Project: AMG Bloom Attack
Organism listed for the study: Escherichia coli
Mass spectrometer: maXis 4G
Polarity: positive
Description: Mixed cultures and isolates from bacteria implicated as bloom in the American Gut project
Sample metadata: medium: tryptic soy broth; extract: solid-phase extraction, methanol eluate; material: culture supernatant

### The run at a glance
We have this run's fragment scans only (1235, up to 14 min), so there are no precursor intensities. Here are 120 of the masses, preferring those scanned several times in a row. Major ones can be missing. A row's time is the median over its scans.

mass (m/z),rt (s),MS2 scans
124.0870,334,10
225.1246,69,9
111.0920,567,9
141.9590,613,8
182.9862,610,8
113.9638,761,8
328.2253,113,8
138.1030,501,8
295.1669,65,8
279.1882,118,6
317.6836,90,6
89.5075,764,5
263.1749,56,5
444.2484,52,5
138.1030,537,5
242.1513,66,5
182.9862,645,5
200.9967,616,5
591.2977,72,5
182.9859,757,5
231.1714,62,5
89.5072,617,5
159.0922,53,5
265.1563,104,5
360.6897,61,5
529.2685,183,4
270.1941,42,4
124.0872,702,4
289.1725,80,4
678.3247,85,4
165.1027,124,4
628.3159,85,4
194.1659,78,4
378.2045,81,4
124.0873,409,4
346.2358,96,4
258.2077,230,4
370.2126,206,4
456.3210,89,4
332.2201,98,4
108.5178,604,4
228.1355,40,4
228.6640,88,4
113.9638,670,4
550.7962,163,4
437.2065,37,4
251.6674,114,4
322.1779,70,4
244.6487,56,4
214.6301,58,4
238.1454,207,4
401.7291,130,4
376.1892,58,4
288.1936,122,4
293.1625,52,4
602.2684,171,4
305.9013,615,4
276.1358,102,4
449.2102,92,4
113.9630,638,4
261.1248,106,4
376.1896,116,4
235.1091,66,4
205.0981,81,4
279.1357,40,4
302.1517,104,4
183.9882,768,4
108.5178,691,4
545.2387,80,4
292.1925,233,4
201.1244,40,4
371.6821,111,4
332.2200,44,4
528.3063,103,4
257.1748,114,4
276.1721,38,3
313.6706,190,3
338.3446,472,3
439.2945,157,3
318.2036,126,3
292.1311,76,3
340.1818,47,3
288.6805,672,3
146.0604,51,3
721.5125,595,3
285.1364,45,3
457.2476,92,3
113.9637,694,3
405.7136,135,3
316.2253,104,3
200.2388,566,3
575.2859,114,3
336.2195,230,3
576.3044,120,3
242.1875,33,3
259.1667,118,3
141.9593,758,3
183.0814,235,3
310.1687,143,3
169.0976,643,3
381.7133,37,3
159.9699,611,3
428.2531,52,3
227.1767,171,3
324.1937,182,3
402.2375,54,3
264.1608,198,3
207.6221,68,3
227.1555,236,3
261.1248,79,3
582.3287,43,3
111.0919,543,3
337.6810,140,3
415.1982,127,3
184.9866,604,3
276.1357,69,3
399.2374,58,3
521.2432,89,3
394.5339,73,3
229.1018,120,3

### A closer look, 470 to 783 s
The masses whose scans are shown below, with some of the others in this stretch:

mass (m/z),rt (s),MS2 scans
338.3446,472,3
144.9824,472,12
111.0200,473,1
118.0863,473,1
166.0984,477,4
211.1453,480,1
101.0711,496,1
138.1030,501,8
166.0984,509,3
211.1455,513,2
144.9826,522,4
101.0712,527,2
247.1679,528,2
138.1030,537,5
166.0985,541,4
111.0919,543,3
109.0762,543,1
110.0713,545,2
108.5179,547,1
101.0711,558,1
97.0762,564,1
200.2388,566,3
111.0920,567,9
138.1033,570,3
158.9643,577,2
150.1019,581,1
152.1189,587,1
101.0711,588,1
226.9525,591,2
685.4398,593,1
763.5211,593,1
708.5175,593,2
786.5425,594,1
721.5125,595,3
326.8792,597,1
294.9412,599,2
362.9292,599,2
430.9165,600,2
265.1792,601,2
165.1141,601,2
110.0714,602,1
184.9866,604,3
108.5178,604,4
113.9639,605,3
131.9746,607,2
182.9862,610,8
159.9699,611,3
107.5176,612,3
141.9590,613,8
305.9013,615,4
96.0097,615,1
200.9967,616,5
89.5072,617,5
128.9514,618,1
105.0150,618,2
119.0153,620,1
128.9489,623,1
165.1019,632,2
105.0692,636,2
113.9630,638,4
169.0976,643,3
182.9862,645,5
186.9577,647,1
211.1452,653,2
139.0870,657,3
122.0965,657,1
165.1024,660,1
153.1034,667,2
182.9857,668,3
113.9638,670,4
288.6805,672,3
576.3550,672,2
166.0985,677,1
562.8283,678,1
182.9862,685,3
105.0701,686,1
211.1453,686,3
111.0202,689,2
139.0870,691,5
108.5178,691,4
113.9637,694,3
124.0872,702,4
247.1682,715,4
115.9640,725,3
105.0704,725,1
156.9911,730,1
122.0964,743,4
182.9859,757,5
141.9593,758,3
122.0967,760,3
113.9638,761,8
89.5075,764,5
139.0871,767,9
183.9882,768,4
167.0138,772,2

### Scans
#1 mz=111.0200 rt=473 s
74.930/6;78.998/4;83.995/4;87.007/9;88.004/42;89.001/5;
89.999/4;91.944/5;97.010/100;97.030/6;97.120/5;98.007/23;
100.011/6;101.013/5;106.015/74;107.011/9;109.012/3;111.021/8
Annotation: No confident formula. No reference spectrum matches.

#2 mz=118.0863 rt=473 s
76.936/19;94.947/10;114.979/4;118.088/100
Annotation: The ion is C5H12NO2+. A better scan would help confirm this.

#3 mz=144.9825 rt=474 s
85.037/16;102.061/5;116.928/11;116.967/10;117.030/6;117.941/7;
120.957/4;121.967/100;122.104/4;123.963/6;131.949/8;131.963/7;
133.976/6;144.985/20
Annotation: Best ion formula, uncertain: C5H2N2NaS+. Much of the strong signal is not assigned to this ion.

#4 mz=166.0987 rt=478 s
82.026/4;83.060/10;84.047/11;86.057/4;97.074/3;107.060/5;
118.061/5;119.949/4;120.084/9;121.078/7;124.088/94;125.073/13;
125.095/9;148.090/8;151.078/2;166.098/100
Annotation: Likely formula C8H11N3O ([M+H]+, ion C8H12N3O+).

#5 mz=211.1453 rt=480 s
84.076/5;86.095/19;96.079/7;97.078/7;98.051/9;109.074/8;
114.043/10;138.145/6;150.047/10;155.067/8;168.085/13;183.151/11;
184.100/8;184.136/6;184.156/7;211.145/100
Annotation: The ion is C11H19N2O2+. A better scan would help confirm this.

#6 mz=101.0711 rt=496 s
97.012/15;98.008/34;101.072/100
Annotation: Best ion formula, uncertain: C4H9N2O+.

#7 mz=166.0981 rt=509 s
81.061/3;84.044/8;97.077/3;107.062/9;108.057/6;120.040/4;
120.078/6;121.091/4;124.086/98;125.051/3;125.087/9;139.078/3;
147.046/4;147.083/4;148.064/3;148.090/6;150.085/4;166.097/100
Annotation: Likely formula C8H11N3O ([M+H]+, ion C8H12N3O+). Confidence 0.81.
Ranked candidates for C8H11N3O [M+H]+: N-(2,4-diaminophenyl)acetamide, CC(=O)Nc1ccc(N)cc1N: 6%; CC(=O)Nc1ccc(C)c(N)n1 (in silico): 5%; CC(=O)Nc1nc(N)ccc1C (in silico): 4%; CC(=O)Nc1cc(C)cc(N)n1 (in silico): 4%; something else: 81%
Peaks: 84.044 C4H6NO+ (loss of C4H6N2); 107.062 C6H7N2+ (loss of C2H5NO); 124.086 C6H10N3+ (loss of C2H2O); 166.097 precursor

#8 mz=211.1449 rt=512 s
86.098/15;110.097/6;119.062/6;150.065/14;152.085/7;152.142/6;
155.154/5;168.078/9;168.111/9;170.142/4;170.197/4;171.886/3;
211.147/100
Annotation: By mass alone: 155.154 C9H19N2+, 86.098 C5H12N+. Possible markers: 86.098 (leucine or isoleucine immonium). No confident formula. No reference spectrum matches.

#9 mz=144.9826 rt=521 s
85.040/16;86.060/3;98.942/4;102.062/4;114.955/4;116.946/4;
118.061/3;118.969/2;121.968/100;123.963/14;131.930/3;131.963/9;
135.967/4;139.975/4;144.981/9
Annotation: Likely inorganic or metal-containing ion. Confidence 0.80.

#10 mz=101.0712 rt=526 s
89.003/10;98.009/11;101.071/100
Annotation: Best ion formula, uncertain: C4H9N2O+. A better scan would help confirm this.

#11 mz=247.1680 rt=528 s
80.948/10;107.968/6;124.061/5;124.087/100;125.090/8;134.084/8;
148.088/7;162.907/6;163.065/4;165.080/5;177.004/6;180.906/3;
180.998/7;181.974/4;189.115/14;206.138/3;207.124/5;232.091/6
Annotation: Best ion formula, uncertain: C12H19N6+. A better scan would help confirm this. Confidence 0.90.
Peaks: 124.087 C6H10N3+; 148.088 C8H10N3+ (loss of C4H9N3); 189.115 C10H13N4+ (loss of C2H6N2)

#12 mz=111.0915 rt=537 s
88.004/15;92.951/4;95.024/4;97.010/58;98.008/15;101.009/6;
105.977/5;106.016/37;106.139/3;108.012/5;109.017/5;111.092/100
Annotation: Best ion formula, uncertain: C6H11N2+. A better scan would help confirm this.

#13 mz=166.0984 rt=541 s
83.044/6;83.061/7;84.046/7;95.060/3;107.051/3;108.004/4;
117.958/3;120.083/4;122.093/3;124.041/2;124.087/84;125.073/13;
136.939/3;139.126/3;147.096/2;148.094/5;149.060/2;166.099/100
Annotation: Likely formula C8H11N3O ([M+H]+, ion C8H12N3O+). A better scan would help confirm this. Confidence 0.84.
Ranked candidates for C8H11N3O [M+H]+: N-(2,5-dimethylpyrimidin-4-yl)acetamide, CC(=O)Nc1nc(C)ncc1C (in silico): 8%; CC(=O)Nc1cnc(C)nc1C (in silico): 4%; CC(=O)Nc1nc(C)cnc1C (in silico): 3%; something else: 85%
Peaks: 83.061 C4H7N2+ (loss of C4H5NO); 95.060 C5H7N2+ (loss of C3H5NO); 124.087 C6H10N3+ (loss of C2H2O); 166.099 precursor

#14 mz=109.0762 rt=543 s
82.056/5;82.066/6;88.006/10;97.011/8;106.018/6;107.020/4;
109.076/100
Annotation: Likely formula C6H8N2 ([M+H]+, ion C6H9N2+).

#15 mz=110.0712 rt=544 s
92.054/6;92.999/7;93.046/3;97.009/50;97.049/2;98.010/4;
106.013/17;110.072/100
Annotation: Likely formula C5H7N3 ([M+H]+, ion C5H8N3+).

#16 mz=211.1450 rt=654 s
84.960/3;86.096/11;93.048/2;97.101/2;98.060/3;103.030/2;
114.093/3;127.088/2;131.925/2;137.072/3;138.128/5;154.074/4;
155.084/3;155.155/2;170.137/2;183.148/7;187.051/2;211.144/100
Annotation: Tentatively Cyclo(proline-leucine), CC(C)CC1NC(=O)C2CCCN2C1=O or a related isomer (C11H18N2O2, [M+H]+). Confidence 0.57. Likely class: Carboxylic acids and derivatives.
Peaks: 86.096 C5H12N+; 97.101 C7H13+; 98.060 C5H8NO+; 114.093 C6H12NO+ (loss of C5H7NO); 127.088 C6H11N2O+ (loss of C5H8O); 137.072 C7H9N2O+ (loss of C4H10O); 138.128 C9H16N+ (loss of C2H3NO2); 155.155 C9H19N2+ (loss of C2O2); 183.148 C10H19N2O+ (loss of CO); 211.144 precursor

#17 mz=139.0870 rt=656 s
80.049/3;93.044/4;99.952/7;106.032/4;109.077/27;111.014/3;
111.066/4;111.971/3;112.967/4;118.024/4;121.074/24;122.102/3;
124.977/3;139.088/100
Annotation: Likely formula C7H10N2O ([M+H]+, ion C7H11N2O+).

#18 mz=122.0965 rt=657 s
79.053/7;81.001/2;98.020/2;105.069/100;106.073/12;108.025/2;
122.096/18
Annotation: The ion is C8H12N+. Confidence 1.00.
Peaks: 79.053 C6H7+ (loss of C2H5N); 105.069 C8H9+ (loss of NH3); 122.096 precursor

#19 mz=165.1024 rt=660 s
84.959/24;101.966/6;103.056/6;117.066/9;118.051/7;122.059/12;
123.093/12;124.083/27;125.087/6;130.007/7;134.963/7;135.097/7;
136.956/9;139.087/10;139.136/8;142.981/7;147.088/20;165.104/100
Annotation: Best ion formula, uncertain: C9H13N2O+. A better scan would help confirm this.

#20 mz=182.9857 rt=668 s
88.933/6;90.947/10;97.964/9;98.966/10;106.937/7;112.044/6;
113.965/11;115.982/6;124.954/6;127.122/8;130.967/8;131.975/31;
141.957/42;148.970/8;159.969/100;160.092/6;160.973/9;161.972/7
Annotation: Best ion formula, uncertain: C9H4NaOS+. A better scan would help confirm this. Much of the strong signal is not assigned to this ion.

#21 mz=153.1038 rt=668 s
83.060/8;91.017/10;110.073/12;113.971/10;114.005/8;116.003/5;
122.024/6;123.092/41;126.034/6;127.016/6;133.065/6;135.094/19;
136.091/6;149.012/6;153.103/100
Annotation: The ion is C8H13N2O+. A better scan would help confirm this.

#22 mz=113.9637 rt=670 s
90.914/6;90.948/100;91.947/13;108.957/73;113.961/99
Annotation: Reads as iron adduct ion (FeC2H4NO+). A better scan would help confirm this. Confidence 0.94.

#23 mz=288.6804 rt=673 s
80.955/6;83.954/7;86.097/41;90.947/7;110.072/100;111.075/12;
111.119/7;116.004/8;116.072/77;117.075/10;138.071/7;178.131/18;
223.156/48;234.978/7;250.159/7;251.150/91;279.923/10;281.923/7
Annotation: By mass alone: 86.097 C5H12N+. Possible markers: 86.097 (leucine or isoleucine immonium). No confident formula. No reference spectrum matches.

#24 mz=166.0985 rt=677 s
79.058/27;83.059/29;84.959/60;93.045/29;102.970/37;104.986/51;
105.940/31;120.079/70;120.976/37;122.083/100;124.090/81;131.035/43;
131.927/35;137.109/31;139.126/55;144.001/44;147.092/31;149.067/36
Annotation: The ion is C8H12N3O+. A better scan would help confirm this.

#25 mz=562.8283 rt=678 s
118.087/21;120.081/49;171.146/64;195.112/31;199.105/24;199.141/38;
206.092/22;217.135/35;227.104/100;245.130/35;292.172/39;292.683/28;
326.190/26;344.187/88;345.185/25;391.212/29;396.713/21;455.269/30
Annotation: By mass alone: 120.081 C8H10N+, 118.087 C5H12NO2+. Possible markers: 120.081 (phenylalanine immonium). No confident formula. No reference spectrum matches.

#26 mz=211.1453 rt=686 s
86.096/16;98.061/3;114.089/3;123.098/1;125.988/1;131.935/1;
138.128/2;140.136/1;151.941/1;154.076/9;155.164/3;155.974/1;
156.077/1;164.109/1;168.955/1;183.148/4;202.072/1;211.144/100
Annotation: Likely formula C11H18N2O2 ([M+H]+, ion C11H19N2O2+). Confidence 0.87. Likely class: Carboxylic acids and derivatives.
Ranked candidates for C11H18N2O2 [M+H]+: Cyclo(proline-leucine), CC(C)CC1NC(=O)C2CCCN2C1=O: 34%; CCCCC1NC(=O)C2CCCN2C1=O: 4%; something else: 62%
Peaks: 86.096 C5H12N+; 98.061 C5H8NO+; 138.128 C9H16N+ (loss of C2H3NO2); 164.109 C10H14NO+ (loss of CH5NO); 183.148 C10H19N2O+ (loss of CO); 211.144 precursor

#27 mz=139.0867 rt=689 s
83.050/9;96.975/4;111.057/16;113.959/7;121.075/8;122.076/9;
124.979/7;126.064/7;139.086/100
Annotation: Likely formula C7H10N2O ([M+H]+, ion C7H11N2O+).

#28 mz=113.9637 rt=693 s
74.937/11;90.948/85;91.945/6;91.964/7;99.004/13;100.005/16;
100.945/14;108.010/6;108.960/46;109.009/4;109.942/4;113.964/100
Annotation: Likely inorganic or metal-containing ion. Confidence 0.80.

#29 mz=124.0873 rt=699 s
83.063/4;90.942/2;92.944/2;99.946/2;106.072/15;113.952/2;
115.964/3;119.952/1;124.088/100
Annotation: The ion is C6H10N3+. A better scan would help confirm this.

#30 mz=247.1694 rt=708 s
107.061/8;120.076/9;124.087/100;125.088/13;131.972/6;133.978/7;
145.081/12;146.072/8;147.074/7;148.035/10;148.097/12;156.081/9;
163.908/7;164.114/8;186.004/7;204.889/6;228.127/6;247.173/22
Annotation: Best ion formula, uncertain: C16H23O2+. Confidence 0.81.

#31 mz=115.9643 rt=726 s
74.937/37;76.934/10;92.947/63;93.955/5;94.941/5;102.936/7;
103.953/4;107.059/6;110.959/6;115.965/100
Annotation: Likely inorganic or metal-containing ion. Confidence 0.80.

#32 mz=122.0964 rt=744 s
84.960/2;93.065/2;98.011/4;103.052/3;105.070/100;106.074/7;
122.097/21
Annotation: The ion is C8H12N+. Confidence 1.00.
Peaks: 105.070 C8H9+ (loss of NH3); 122.097 precursor

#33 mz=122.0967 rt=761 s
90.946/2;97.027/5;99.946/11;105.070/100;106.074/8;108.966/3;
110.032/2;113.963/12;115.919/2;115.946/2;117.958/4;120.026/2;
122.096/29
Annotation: The ion is C8H12N+. Confidence 0.98.
Peaks: 105.070 C8H9+ (loss of NH3); 122.096 precursor

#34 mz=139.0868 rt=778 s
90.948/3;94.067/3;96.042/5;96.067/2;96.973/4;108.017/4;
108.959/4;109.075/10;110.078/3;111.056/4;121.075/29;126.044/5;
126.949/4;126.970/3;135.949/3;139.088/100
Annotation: Likely formula C7H10N2O ([M+H]+, ion C7H11N2O+). Confidence 0.91.
Ranked candidates for C7H10N2O [M+H]+: (4-amino-5-methyl-3-pyridinyl)methanol, Cc1cncc(CO)c1N: 35%; 3-(2-methyl-1H-imidazol-5-yl)prop-2-en-1-ol, Cc1ncc(C=CCO)[nH]1: 15%; (3,5-diaminophenyl)methanol, Nc1cc(N)cc(CO)c1: 4%; something else: 46%
Peaks: 94.067 C6H8N+ (loss of CH3NO); 109.075 C6H9N2+ (loss of CH2O); 111.056 C5H7N2O+ (loss of C2H4); 121.075 C7H9N2+ (loss of H2O); 139.088 precursor

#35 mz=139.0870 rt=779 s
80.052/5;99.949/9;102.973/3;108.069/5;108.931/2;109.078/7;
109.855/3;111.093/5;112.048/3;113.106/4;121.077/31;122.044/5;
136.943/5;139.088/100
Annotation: Likely formula C7H10N2O ([M+H]+, ion C7H11N2O+). Confidence 0.96.
Ranked candidates for C7H10N2O [M+H]+: CCc1cncc(CO)n1 (in silico): 7%; 2-(4,5-dihydro-1H-imidazol-2-yl)but-3-enal, C=CC(C=O)C1=NCCN1: 5%; (5-cyclopropyl-1H-imidazol-2-yl)methanol, OCc1ncc(C2CC2)[nH]1: 4%; something else: 84%
Peaks: 109.078 C6H9N2+ (loss of CH2O); 111.093 C6H11N2+ (loss of CO); 121.077 C7H9N2+ (loss of H2O); 139.088 precursor

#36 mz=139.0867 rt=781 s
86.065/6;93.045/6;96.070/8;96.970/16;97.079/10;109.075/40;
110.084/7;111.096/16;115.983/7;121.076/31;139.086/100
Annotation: Likely formula C7H10N2O ([M+H]+, ion C7H11N2O+). Confidence 0.96.
Ranked candidates for C7H10N2O [M+H]+: 2-(1-ethylpyrazol-3-yl)acetaldehyde, CCn1ccc(CC=O)n1: 7%; 2-(3-methylpyrazin-2-yl)ethanol, Cc1nccnc1CCO: 4%; 1,2,3,7-tetrahydropyrazolo[1,2-a]pyrazole-3-carbaldehyde, O=CC1CCN2CC=CN12: 4%; something else: 85%
Peaks: 93.045 C5H5N2+ (loss of C2H6O); 109.075 C6H9N2+ (loss of CH2O); 121.076 C7H9N2+ (loss of H2O); 139.086 precursor

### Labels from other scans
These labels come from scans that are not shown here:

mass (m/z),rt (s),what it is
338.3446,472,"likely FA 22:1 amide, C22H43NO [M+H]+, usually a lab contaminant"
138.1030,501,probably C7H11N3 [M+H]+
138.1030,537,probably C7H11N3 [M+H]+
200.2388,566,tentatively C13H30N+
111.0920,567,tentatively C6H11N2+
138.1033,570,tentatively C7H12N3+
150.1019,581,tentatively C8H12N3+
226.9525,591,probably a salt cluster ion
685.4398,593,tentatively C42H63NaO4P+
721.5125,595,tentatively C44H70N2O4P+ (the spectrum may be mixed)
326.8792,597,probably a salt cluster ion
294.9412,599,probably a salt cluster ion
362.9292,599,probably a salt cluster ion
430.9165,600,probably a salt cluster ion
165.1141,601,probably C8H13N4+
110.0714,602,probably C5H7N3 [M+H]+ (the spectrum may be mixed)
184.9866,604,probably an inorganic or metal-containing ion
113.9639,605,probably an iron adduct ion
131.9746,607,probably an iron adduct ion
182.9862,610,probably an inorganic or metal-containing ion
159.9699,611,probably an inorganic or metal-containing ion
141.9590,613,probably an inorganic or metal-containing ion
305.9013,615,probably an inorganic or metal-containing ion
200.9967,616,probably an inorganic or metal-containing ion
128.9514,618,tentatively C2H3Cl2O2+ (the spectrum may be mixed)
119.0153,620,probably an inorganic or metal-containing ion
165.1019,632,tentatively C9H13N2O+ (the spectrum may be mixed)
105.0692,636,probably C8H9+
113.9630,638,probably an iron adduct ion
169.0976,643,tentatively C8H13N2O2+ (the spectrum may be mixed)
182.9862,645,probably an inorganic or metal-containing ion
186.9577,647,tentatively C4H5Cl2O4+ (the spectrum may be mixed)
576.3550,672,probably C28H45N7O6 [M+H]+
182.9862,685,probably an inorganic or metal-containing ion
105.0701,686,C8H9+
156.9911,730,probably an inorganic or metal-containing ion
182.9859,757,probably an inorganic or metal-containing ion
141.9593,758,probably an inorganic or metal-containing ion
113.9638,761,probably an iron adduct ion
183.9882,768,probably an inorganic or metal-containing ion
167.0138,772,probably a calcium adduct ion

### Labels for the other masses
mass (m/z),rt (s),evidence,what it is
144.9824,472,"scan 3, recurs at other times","tentatively C5H2N2NaS+ (the spectrum may be mixed) (perhaps background, or a peak's tail)"
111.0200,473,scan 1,no label
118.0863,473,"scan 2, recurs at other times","probably C5H12NO2+ (perhaps background, or a peak's tail)"
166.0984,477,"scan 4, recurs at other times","probably C8H11N3O [M+H]+ (perhaps background, or a peak's tail)"
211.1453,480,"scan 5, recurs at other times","probably C11H19N2O2+ (perhaps background, or a peak's tail)"
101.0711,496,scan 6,tentatively C4H9N2O+
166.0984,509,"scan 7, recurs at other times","probably C8H11N3O [M+H]+ (perhaps background, or a peak's tail)"
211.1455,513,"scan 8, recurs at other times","no label (perhaps background, or a peak's tail)"
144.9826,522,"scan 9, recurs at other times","probably an inorganic or metal-containing ion (perhaps background, or a peak's tail)"
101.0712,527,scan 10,tentatively C4H9N2O+
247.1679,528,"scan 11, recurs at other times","tentatively C12H19N6+ (perhaps background, or a peak's tail)"
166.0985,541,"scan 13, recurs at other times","probably C8H11N3O [M+H]+ (perhaps background, or a peak's tail)"
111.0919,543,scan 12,tentatively C6H11N2+
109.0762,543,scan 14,probably C6H8N2 [M+H]+
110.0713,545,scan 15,probably C5H7N3 [M+H]+
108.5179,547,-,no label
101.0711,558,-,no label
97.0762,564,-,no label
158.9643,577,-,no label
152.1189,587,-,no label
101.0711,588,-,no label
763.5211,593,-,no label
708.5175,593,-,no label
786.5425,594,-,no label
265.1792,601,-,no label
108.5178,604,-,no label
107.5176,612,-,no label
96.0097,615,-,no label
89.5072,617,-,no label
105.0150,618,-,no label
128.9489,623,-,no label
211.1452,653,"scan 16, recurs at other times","tentatively Cyclo(proline-leucine) or an isomer, C11H18N2O2 [M+H]+ (perhaps background, or a peak's tail)"
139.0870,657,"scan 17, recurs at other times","probably C7H10N2O [M+H]+ (perhaps background, or a peak's tail)"
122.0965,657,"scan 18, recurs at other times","C8H12N+ (perhaps background, or a peak's tail)"
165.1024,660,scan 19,tentatively C9H13N2O+
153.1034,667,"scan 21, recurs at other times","probably C8H13N2O+ (perhaps background, or a peak's tail)"
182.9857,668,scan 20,tentatively C9H4NaOS+ (the spectrum may be mixed)
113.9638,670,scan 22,probably an iron adduct ion
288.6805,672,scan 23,no label
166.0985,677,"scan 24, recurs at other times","probably C8H12N3O+ (perhaps background, or a peak's tail)"
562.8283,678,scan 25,no label
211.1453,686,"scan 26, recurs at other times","probably C11H18N2O2 [M+H]+ (perhaps background, or a peak's tail)"
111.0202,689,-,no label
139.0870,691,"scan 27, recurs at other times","probably C7H10N2O [M+H]+ (perhaps background, or a peak's tail)"
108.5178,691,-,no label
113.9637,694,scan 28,probably an inorganic or metal-containing ion
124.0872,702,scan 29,probably C6H10N3+
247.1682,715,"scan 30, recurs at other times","tentatively C16H23O2+ (perhaps background, or a peak's tail)"
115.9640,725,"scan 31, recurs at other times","probably an inorganic or metal-containing ion (perhaps background, or a peak's tail)"
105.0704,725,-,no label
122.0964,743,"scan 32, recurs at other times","C8H12N+ (perhaps background, or a peak's tail)"
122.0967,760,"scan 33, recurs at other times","C8H12N+ (perhaps background, or a peak's tail)"
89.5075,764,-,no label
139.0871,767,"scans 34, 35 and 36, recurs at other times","probably C7H10N2O [M+H]+ (perhaps background, or a peak's tail)"